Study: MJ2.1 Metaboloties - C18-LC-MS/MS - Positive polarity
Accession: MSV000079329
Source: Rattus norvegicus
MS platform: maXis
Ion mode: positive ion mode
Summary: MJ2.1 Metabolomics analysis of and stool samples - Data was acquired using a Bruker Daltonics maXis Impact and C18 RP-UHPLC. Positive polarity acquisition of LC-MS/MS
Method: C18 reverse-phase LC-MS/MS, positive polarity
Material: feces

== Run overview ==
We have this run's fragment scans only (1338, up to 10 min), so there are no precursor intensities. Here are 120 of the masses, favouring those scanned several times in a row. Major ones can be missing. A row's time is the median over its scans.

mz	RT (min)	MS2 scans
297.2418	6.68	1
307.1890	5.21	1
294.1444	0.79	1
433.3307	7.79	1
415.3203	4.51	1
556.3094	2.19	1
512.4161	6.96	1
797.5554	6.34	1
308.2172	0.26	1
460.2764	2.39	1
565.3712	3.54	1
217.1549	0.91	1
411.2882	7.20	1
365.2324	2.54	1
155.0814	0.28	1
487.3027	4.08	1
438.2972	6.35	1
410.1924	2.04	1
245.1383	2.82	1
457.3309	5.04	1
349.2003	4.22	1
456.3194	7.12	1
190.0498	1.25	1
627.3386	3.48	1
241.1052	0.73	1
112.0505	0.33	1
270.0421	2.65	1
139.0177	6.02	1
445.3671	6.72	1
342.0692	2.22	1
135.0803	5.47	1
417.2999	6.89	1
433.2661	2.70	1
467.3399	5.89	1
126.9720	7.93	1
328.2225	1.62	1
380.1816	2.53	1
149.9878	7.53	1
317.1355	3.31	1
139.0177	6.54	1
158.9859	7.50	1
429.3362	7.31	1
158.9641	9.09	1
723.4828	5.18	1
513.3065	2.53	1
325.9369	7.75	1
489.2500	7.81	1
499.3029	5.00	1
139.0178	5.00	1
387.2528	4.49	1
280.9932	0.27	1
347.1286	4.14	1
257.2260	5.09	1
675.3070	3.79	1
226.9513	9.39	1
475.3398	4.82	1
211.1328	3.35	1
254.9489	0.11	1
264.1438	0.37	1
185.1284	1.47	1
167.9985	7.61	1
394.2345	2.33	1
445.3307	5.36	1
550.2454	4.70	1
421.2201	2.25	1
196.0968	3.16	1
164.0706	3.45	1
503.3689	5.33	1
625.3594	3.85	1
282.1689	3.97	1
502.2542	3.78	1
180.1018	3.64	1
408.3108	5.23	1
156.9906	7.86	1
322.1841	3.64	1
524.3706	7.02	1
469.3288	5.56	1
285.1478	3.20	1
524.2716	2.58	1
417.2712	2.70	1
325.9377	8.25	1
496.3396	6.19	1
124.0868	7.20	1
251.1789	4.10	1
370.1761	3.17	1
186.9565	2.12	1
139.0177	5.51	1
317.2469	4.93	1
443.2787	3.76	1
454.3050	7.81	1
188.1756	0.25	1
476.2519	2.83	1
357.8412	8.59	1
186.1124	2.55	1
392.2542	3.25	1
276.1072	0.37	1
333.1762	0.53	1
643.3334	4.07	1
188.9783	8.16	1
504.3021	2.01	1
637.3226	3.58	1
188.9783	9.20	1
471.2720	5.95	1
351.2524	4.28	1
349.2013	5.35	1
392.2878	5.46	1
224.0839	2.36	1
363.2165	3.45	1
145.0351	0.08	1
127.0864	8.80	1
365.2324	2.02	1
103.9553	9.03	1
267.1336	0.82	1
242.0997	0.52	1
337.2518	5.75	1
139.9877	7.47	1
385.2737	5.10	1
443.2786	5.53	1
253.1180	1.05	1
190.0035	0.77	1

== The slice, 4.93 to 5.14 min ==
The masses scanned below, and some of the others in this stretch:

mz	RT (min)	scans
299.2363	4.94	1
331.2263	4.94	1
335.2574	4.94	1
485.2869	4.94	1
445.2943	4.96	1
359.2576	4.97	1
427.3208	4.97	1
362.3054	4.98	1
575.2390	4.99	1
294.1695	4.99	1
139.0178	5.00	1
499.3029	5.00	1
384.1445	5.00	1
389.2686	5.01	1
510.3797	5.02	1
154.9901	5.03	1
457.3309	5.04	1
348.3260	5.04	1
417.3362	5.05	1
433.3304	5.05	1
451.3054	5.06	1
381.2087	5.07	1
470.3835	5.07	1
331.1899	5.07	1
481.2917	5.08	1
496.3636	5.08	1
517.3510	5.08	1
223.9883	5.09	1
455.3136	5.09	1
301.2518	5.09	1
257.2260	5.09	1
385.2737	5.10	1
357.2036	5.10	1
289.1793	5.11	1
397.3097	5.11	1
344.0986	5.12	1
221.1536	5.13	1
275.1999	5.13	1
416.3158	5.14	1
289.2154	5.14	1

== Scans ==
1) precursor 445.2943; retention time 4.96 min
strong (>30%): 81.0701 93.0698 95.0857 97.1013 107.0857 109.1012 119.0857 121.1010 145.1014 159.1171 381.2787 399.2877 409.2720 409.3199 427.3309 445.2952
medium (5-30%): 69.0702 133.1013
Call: The ion is C27H41O5+. Estimated probability 0.96.
Annotated peaks: 69.0702 C5H9+; 81.0701 C6H9+; 93.0698 C7H9+; 95.0857 C7H11+; 97.1013 C7H13+; 107.0857 C8H11+; 109.1012 C8H13+; 119.0857 C9H11+; 121.1010 C9H13+; 133.1013 C10H13+; 145.1014 C11H13+; 159.1171 C12H15+; 381.2787 C26H37O2+; 399.2877 C26H39O3+; 409.2720 C27H37O3+; 445.2952 C27H41O5+ precursor

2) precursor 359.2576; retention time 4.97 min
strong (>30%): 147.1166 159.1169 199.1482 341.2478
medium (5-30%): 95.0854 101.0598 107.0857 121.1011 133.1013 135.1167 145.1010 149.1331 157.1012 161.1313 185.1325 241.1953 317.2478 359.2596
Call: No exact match. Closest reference: Muricholic acid, CC(CCC(=O)O)C1CCC2C3C(O)C(O)C4CC(O)CCC4(C)C3CCC12C ([M+H-2H2O]+ 373.2737), shifted by -14.0157 (-CH2). Ion formula C23H35O3+. Treat the relationship as a lead only.
Annotated peaks: 95.0854 C7H11+; 101.0598 C5H9O2+; 107.0857 C8H11+; 121.1011 C9H13+; 133.1013 C10H13+; 135.1167 C10H15+; 145.1010 C11H13+; 147.1166 C11H15+; 149.1331 C11H17+; 157.1012 C12H13+; 159.1169 C12H15+; 185.1325 C14H17+; 199.1482 C15H19+; 241.1953 C18H25+; 341.2478 C23H33O2+; 359.2596 C23H35O3+ precursor

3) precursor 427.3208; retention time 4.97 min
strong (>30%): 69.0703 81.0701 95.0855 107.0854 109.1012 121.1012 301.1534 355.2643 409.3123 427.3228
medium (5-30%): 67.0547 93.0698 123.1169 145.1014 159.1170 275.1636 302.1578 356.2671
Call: Tentative composition C28H43O3+. Estimated probability 0.74.
Annotated peaks: 67.0547 C5H7+; 69.0703 C5H9+; 81.0701 C6H9+; 93.0698 C7H9+; 95.0855 C7H11+; 107.0854 C8H11+; 109.1012 C8H13+; 121.1012 C9H13+; 123.1169 C9H15+; 145.1014 C11H13+; 159.1170 C12H15+; 275.1636 C17H23O3+; 355.2643 C24H35O2+; 409.3123 C28H41O2+; 427.3228 C28H43O3+ precursor

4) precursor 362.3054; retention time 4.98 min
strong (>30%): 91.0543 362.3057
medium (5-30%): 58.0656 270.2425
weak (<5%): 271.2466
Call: The ion is C23H40NO2+. Estimated probability 1.00. Class: Benzene and substituted derivatives.
Annotated peaks: 58.0656 C3H8N+; 91.0543 C7H7+; 270.2425 C16H32NO2+; 362.3057 C23H40NO2+ precursor

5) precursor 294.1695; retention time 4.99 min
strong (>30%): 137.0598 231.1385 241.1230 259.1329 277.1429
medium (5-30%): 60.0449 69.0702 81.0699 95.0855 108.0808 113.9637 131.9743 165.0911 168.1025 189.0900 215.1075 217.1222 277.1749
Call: The ion is C16H24NO4+. Estimated probability 0.96.
Annotated peaks: 69.0702 C5H9+; 81.0699 C6H9+; 95.0855 C7H11+; 137.0598 C8H9O2+; 165.0911 C10H13O2+; 168.1025 C9H14NO2+; 215.1075 C14H15O2+; 217.1222 C14H17O2+; 231.1385 C15H19O2+; 241.1230 C16H17O2+; 259.1329 C16H19O3+; 277.1429 C16H21O4+

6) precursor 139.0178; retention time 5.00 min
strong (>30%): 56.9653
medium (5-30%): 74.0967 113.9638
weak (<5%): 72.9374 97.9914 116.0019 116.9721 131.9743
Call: Likely inorganic or metal-containing ion. Estimated probability 0.80.

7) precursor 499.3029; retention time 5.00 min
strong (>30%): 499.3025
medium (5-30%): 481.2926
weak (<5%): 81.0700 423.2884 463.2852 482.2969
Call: Likely formula C28H44O6 ([M+Na]+, ion C28H44NaO6+). Estimated probability 0.98.
Annotated peaks: 81.0700 C6H9+; 481.2926 C28H42NaO5+; 499.3025 C28H44NaO6+ precursor

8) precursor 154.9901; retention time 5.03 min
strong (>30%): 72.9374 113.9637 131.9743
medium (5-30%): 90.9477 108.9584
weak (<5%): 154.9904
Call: Likely inorganic or metal-containing ion. Estimated probability 0.80.

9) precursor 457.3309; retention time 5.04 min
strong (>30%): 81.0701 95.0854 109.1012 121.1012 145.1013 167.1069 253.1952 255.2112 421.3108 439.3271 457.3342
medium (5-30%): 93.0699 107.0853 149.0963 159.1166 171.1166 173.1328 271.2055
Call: The ion is C29H45O4+. Estimated probability 1.00. Class: Steroids and steroid derivatives.
Annotated peaks: 81.0701 C6H9+; 93.0699 C7H9+; 95.0854 C7H11+; 107.0853 C8H11+; 109.1012 C8H13+; 121.1012 C9H13+; 145.1013 C11H13+; 149.0963 C10H13O+; 159.1166 C12H15+; 167.1069 C10H15O2+; 171.1166 C13H15+; 173.1328 C13H17+; 253.1952 C19H25+; 255.2112 C19H27+; 271.2055 C19H27O+; 421.3108 C29H41O2+; 457.3342 C29H45O4+ precursor

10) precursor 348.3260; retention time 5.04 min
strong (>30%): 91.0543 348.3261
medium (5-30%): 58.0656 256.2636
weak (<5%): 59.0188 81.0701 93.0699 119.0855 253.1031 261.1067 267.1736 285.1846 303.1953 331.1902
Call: Likely formula C23H42NO ([M]+, ion C23H42NO+). Estimated probability 0.92. Class: Benzene and substituted derivatives.
Ranked candidates for C23H42NO [M]+: 18% C[N+](C)(CCCCCCCCCCCCCCO)Cc1ccccc1 (in silico); 82% something else
Annotated peaks: 58.0656 C3H8N+; 81.0701 C6H9+; 91.0543 C7H7+; 93.0699 C7H9+; 119.0855 C9H11+; 256.2636 C16H34NO+; 348.3261 C23H42NO+ precursor

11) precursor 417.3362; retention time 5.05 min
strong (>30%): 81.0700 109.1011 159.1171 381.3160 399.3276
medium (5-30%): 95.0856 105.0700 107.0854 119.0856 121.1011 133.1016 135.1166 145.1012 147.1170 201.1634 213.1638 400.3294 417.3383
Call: The ion is C27H45O3+. Estimated probability 1.00. Class: Steroids and steroid derivatives.
Annotated peaks: 81.0700 C6H9+; 95.0856 C7H11+; 105.0700 C8H9+; 107.0854 C8H11+; 109.1011 C8H13+; 119.0856 C9H11+; 121.1011 C9H13+; 133.1016 C10H13+; 135.1166 C10H15+; 145.1012 C11H13+; 147.1170 C11H15+; 159.1171 C12H15+; 201.1634 C15H21+; 213.1638 C16H21+; 381.3160 C27H41O+; 399.3276 C27H43O2+; 417.3383 C27H45O3+ precursor

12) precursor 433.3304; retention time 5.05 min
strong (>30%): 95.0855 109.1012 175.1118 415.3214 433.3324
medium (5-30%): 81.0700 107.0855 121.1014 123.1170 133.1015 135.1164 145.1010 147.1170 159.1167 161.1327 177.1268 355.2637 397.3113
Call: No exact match. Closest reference: cholestan-6-oxo-3,5-diol (LMST01010126), CC(C)CCCC(C)C1CCC2C3CC(=O)C4(O)CC(O)CCC4(C)C3CCC12C ([M+H-H2O]+ 401.3414), shifted by +31.9898 (+O2). That gives C27H45O4+. Likely change: two more oxygens. The formula is firmer than the structure.
Annotated peaks: 81.0700 C6H9+; 95.0855 C7H11+; 107.0855 C8H11+; 109.1012 C8H13+; 121.1014 C9H13+; 123.1170 C9H15+; 133.1015 C10H13+; 135.1164 C10H15+; 145.1010 C11H13+; 147.1170 C11H15+; 159.1167 C12H15+; 161.1327 C12H17+; 175.1118 C12H15O+; 397.3113 C27H41O2+; 415.3214 C27H43O3+; 433.3324 C27H45O4+ precursor

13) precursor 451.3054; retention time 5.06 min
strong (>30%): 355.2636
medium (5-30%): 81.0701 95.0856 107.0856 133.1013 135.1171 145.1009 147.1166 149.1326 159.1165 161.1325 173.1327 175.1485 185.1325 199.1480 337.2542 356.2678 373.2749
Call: Likely formula C26H42O6 ([M+H]+, ion C26H43O6+). Estimated probability 0.97. Class: Steroids and steroid derivatives.
Annotated peaks: 81.0701 C6H9+; 95.0856 C7H11+; 107.0856 C8H11+; 133.1013 C10H13+; 135.1171 C10H15+; 145.1009 C11H13+; 147.1166 C11H15+; 149.1326 C11H17+; 159.1165 C12H15+; 161.1325 C12H17+; 173.1327 C13H17+; 175.1485 C13H19+; 185.1325 C14H17+; 199.1480 C15H19+; 337.2542 C24H33O+; 355.2636 C24H35O2+; 373.2749 C24H37O3+

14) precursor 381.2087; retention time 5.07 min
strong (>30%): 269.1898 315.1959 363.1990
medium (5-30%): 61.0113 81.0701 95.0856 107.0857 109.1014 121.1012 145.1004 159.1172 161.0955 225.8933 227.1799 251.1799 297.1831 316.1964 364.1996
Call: Tentative composition C21H33O4S+. Estimated probability 0.54.
Annotated peaks: 61.0113 C2H5S+; 81.0701 C6H9+; 95.0856 C7H11+; 107.0857 C8H11+; 109.1014 C8H13+; 121.1012 C9H13+; 145.1004 C11H13+; 159.1172 C12H15+; 161.0955 C11H13O+; 227.1799 C17H23+; 251.1799 C19H23+; 269.1898 C19H25O+; 315.1959 C20H27O3+; 363.1990 C21H31O3S+

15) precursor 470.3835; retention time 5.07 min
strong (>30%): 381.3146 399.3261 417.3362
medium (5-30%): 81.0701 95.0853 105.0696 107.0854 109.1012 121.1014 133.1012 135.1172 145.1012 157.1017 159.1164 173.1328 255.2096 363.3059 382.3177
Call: Likely formula C27H48O5 ([M+NH4]+, ion C27H52NO5+). Estimated probability 0.95. Class: Steroids and steroid derivatives.
Ranked candidates for C27H48O5 [M+NH4]+: 14% 5beta-Bufol, CC(CCCC(C)(O)CO)C1CCC2C3C(O)CC4CC(O)CCC4(C)C3CC(O)C12C; 8% 5b-Cholestane-3a,7a,12a,24,25-pentol, CC(CCC(O)C(C)(C)O)C1CCC2C3C(O)CC4CC(O)CCC4(C)C3CC(O)C12C; 5% 5b-Cholestane-3a,7a,12a,23R,25-pentol, CC(CC(O)CC(C)(C)O)C1CCC2C3C(O)CC4CC(O)CCC4(C)C3CC(O)C12C; 4% 5beta-cholestane-3alpha,7alpha,12alpha,24,26-pentol, CC(CO)C(O)CCC(C)C1CCC2C3C(O)CC4CC(O)CCC4(C)C3CC(O)C12C; 69% something else
Annotated peaks: 81.0701 C6H9+; 95.0853 C7H11+; 105.0696 C8H9+; 107.0854 C8H11+; 109.1012 C8H13+; 121.1014 C9H13+; 133.1012 C10H13+; 135.1172 C10H15+; 145.1012 C11H13+; 157.1017 C12H13+; 159.1164 C12H15+; 173.1328 C13H17+; 255.2096 C19H27+; 381.3146 C27H41O+; 399.3261 C27H43O2+; 417.3362 C27H45O3+

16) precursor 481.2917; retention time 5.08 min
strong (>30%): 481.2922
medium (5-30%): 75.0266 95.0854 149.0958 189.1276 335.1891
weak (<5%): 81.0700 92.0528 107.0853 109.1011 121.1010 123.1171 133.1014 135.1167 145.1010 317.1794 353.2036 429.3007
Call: The ion is C28H42NaO5+. This ion alone may not settle the call. Estimated probability 0.90.
Annotated peaks: 81.0700 C6H9+; 95.0854 C7H11+; 107.0853 C8H11+; 109.1011 C8H13+; 121.1010 C9H13+; 123.1171 C9H15+; 133.1014 C10H13+; 135.1167 C10H15+; 145.1010 C11H13+; 149.0958 C10H13O+; 189.1276 C13H17O+; 429.3007 C27H41O4+; 481.2922 C28H42NaO5+ precursor

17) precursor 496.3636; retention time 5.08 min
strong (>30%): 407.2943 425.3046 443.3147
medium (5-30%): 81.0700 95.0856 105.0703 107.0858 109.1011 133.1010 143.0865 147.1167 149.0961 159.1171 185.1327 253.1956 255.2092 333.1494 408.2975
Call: Likely formula C28H46O6 ([M+NH4]+, ion C28H50NO6+). Estimated probability 0.97. Class: Steroids and steroid derivatives.
Annotated peaks: 81.0700 C6H9+; 95.0856 C7H11+; 105.0703 C8H9+; 107.0858 C8H11+; 109.1011 C8H13+; 133.1010 C10H13+; 143.0865 C11H11+; 147.1167 C11H15+; 149.0961 C10H13O+; 159.1171 C12H15+; 185.1327 C14H17+; 253.1956 C19H25+; 407.2943 C28H39O2+; 425.3046 C28H41O3+; 443.3147 C28H43O4+

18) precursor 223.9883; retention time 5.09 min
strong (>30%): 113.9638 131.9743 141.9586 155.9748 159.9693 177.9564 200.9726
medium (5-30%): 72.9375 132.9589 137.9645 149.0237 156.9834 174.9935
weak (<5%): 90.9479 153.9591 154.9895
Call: Likely inorganic or metal-containing ion. Estimated probability 0.80.

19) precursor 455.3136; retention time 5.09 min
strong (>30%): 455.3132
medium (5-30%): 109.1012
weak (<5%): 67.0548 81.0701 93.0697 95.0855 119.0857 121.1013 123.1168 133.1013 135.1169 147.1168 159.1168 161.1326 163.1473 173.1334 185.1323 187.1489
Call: The ion is C27H44NaO4+. Estimated probability 0.94. Class: Steroids and steroid derivatives. This ion alone may not settle the call.
Annotated peaks: 67.0548 C5H7+; 81.0701 C6H9+; 93.0697 C7H9+; 95.0855 C7H11+; 109.1012 C8H13+; 119.0857 C9H11+; 121.1013 C9H13+; 123.1168 C9H15+; 133.1013 C10H13+; 135.1169 C10H15+; 147.1168 C11H15+; 159.1168 C12H15+; 161.1326 C12H17+; 163.1473 C12H19+; 173.1334 C13H17+; 185.1323 C14H17+; 187.1489 C14H19+; 455.3132 C27H44NaO4+ precursor

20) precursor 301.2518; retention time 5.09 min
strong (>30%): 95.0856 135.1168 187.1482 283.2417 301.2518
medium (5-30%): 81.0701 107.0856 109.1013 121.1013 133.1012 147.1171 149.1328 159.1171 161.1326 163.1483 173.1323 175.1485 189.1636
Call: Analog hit: Androsterone | CC12CCC3C(CCC4CC(O)CCC43C)C1CCC2=O | [M+H-H2O]+ | delta +28.0313 | +C2H4. Ion formula C21H33O+. The link is tentative.
Annotated peaks: 81.0701 C6H9+; 95.0856 C7H11+; 107.0856 C8H11+; 109.1013 C8H13+; 121.1013 C9H13+; 133.1012 C10H13+; 135.1168 C10H15+; 147.1171 C11H15+; 149.1328 C11H17+; 159.1171 C12H15+; 161.1326 C12H17+; 163.1483 C12H19+; 173.1323 C13H17+; 175.1485 C13H19+; 187.1482 C14H19+; 189.1636 C14H21+; 283.2417 C21H31+; 301.2518 C21H33O+ precursor

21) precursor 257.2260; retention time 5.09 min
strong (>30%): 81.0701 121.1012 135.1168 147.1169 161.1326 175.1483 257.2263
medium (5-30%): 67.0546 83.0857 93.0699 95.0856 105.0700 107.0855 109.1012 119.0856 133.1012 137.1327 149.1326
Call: The ion is C19H29+. Estimated probability 1.00. Class: Steroids and steroid derivatives.
Annotated peaks: 67.0546 C5H7+; 81.0701 C6H9+; 83.0857 C6H11+; 93.0699 C7H9+; 95.0856 C7H11+; 105.0700 C8H9+; 107.0855 C8H11+; 109.1012 C8H13+; 119.0856 C9H11+; 121.1012 C9H13+; 133.1012 C10H13+; 135.1168 C10H15+; 137.1327 C10H17+; 147.1169 C11H15+; 149.1326 C11H17+; 161.1326 C12H17+; 175.1483 C13H19+; 257.2263 C19H29+ precursor

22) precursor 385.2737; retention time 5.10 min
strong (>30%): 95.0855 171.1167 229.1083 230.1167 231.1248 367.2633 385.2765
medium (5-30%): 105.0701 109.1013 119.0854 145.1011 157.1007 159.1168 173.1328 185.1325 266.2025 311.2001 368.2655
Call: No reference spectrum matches. Formula: undetermined. Losses from the precursor: H2O to 367.2633. By mass alone: 173.1328 C13H17+, 171.1167 C13H15+, 159.1168 C12H15+, 157.1007 C12H13+, 145.1011 C11H13+, 119.0854 C9H11+, 109.1013 C8H13+, 105.0701 C8H9+, 95.0855 C7H11+.

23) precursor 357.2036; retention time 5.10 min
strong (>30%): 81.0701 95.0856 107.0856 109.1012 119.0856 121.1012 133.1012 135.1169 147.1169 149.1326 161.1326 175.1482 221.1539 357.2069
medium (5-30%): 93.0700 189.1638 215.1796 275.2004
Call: Likely formula C20H30O4 ([M+Na]+, ion C20H30NaO4+). Estimated probability 0.78.
Annotated peaks: 81.0701 C6H9+; 93.0700 C7H9+; 95.0856 C7H11+; 107.0856 C8H11+; 109.1012 C8H13+; 119.0856 C9H11+; 121.1012 C9H13+; 133.1012 C10H13+; 135.1169 C10H15+; 147.1169 C11H15+; 149.1326 C11H17+; 161.1326 C12H17+; 175.1482 C13H19+; 189.1638 C14H21+; 215.1796 C16H23+; 221.1539 C14H21O2+; 275.2004 C18H27O2+; 357.2069 C20H30NaO4+ precursor

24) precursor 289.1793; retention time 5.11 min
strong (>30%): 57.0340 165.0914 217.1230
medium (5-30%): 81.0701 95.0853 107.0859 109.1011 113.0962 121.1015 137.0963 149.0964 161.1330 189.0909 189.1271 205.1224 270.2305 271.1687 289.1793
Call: The ion is C18H25O3+. Estimated probability 0.99.
Annotated peaks: 57.0340 C3H5O+; 81.0701 C6H9+; 95.0853 C7H11+; 107.0859 C8H11+; 109.1011 C8H13+; 113.0962 C7H13O+; 121.1015 C9H13+; 137.0963 C9H13O+; 149.0964 C10H13O+; 161.1330 C12H17+; 165.0914 C10H13O2+; 189.0909 C12H13O2+; 189.1271 C13H17O+; 205.1224 C13H17O2+; 217.1230 C14H17O2+; 271.1687 C18H23O2+; 289.1793 C18H25O3+ precursor

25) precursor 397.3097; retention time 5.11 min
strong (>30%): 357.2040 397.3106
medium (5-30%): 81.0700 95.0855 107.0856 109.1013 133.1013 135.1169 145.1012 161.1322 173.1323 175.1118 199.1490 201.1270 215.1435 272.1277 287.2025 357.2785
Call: The ion is C27H41O2+.

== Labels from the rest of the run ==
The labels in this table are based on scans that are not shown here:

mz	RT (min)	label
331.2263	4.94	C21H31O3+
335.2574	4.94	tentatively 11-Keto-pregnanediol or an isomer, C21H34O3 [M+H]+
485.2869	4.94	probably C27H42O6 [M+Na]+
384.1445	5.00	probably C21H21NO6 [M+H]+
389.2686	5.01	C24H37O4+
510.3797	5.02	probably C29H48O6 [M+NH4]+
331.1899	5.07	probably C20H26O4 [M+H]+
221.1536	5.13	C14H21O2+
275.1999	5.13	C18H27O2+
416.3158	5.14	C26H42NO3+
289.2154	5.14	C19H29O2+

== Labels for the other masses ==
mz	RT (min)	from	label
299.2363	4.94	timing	probably [M+H-2H2O]+ of the molecule that gives 335.2574 (tentatively 11-Keto-pregnanediol or an isomer)
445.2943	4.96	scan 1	C27H41O5+
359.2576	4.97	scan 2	C23H35O3+
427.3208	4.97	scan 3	tentatively C28H43O3+
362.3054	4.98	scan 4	C23H40NO2+
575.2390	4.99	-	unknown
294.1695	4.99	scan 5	C16H24NO4+
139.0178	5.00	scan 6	probably an inorganic or metal-containing ion
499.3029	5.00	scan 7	probably C28H44O6 [M+Na]+
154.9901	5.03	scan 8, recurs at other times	probably an inorganic or metal-containing ion (perhaps background, or a peak's tail)
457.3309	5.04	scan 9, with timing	probably [M+H-2H2O]+ of the molecule that gives 510.3797 (C29H48O6)
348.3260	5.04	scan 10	probably C23H42NO [M]+
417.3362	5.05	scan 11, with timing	probably [M+H-2H2O]+ of the molecule that gives 470.3835 (C27H48O5)
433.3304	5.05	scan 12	C27H45O4+
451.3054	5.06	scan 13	probably C26H42O6 [M+H]+
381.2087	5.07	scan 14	tentatively C21H33O4S+
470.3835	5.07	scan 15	probably C27H48O5 [M+NH4]+
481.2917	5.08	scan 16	probably C28H42NaO5+
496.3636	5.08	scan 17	probably C28H46O6 [M+NH4]+
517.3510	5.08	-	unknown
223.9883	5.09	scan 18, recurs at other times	probably an inorganic or metal-containing ion (perhaps background, or a peak's tail)
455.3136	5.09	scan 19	probably C27H44NaO4+
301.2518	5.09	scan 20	C21H33O+
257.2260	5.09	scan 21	C19H29+
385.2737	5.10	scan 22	unknown
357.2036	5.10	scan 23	probably C20H30O4 [M+Na]+
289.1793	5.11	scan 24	C18H25O3+
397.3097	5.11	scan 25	probably C27H41O2+
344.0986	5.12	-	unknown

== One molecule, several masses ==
- At 4.94 min, 2 masses probably come from one molecule, tentatively 11-Keto-pregnanediol or an isomer (C21H34O3): 335.2574 [M+H]+ and 299.2363 [M+H-2H2O]+.
- At 5.02 min, 2 masses probably come from one molecule, C29H48O6: 510.3797 [M+NH4]+ and 457.3309 [M+H-2H2O]+.
- At 5.07 min, 2 masses probably come from one molecule, C27H48O5: 470.3835 [M+NH4]+ and 417.3362 [M+H-2H2O]+.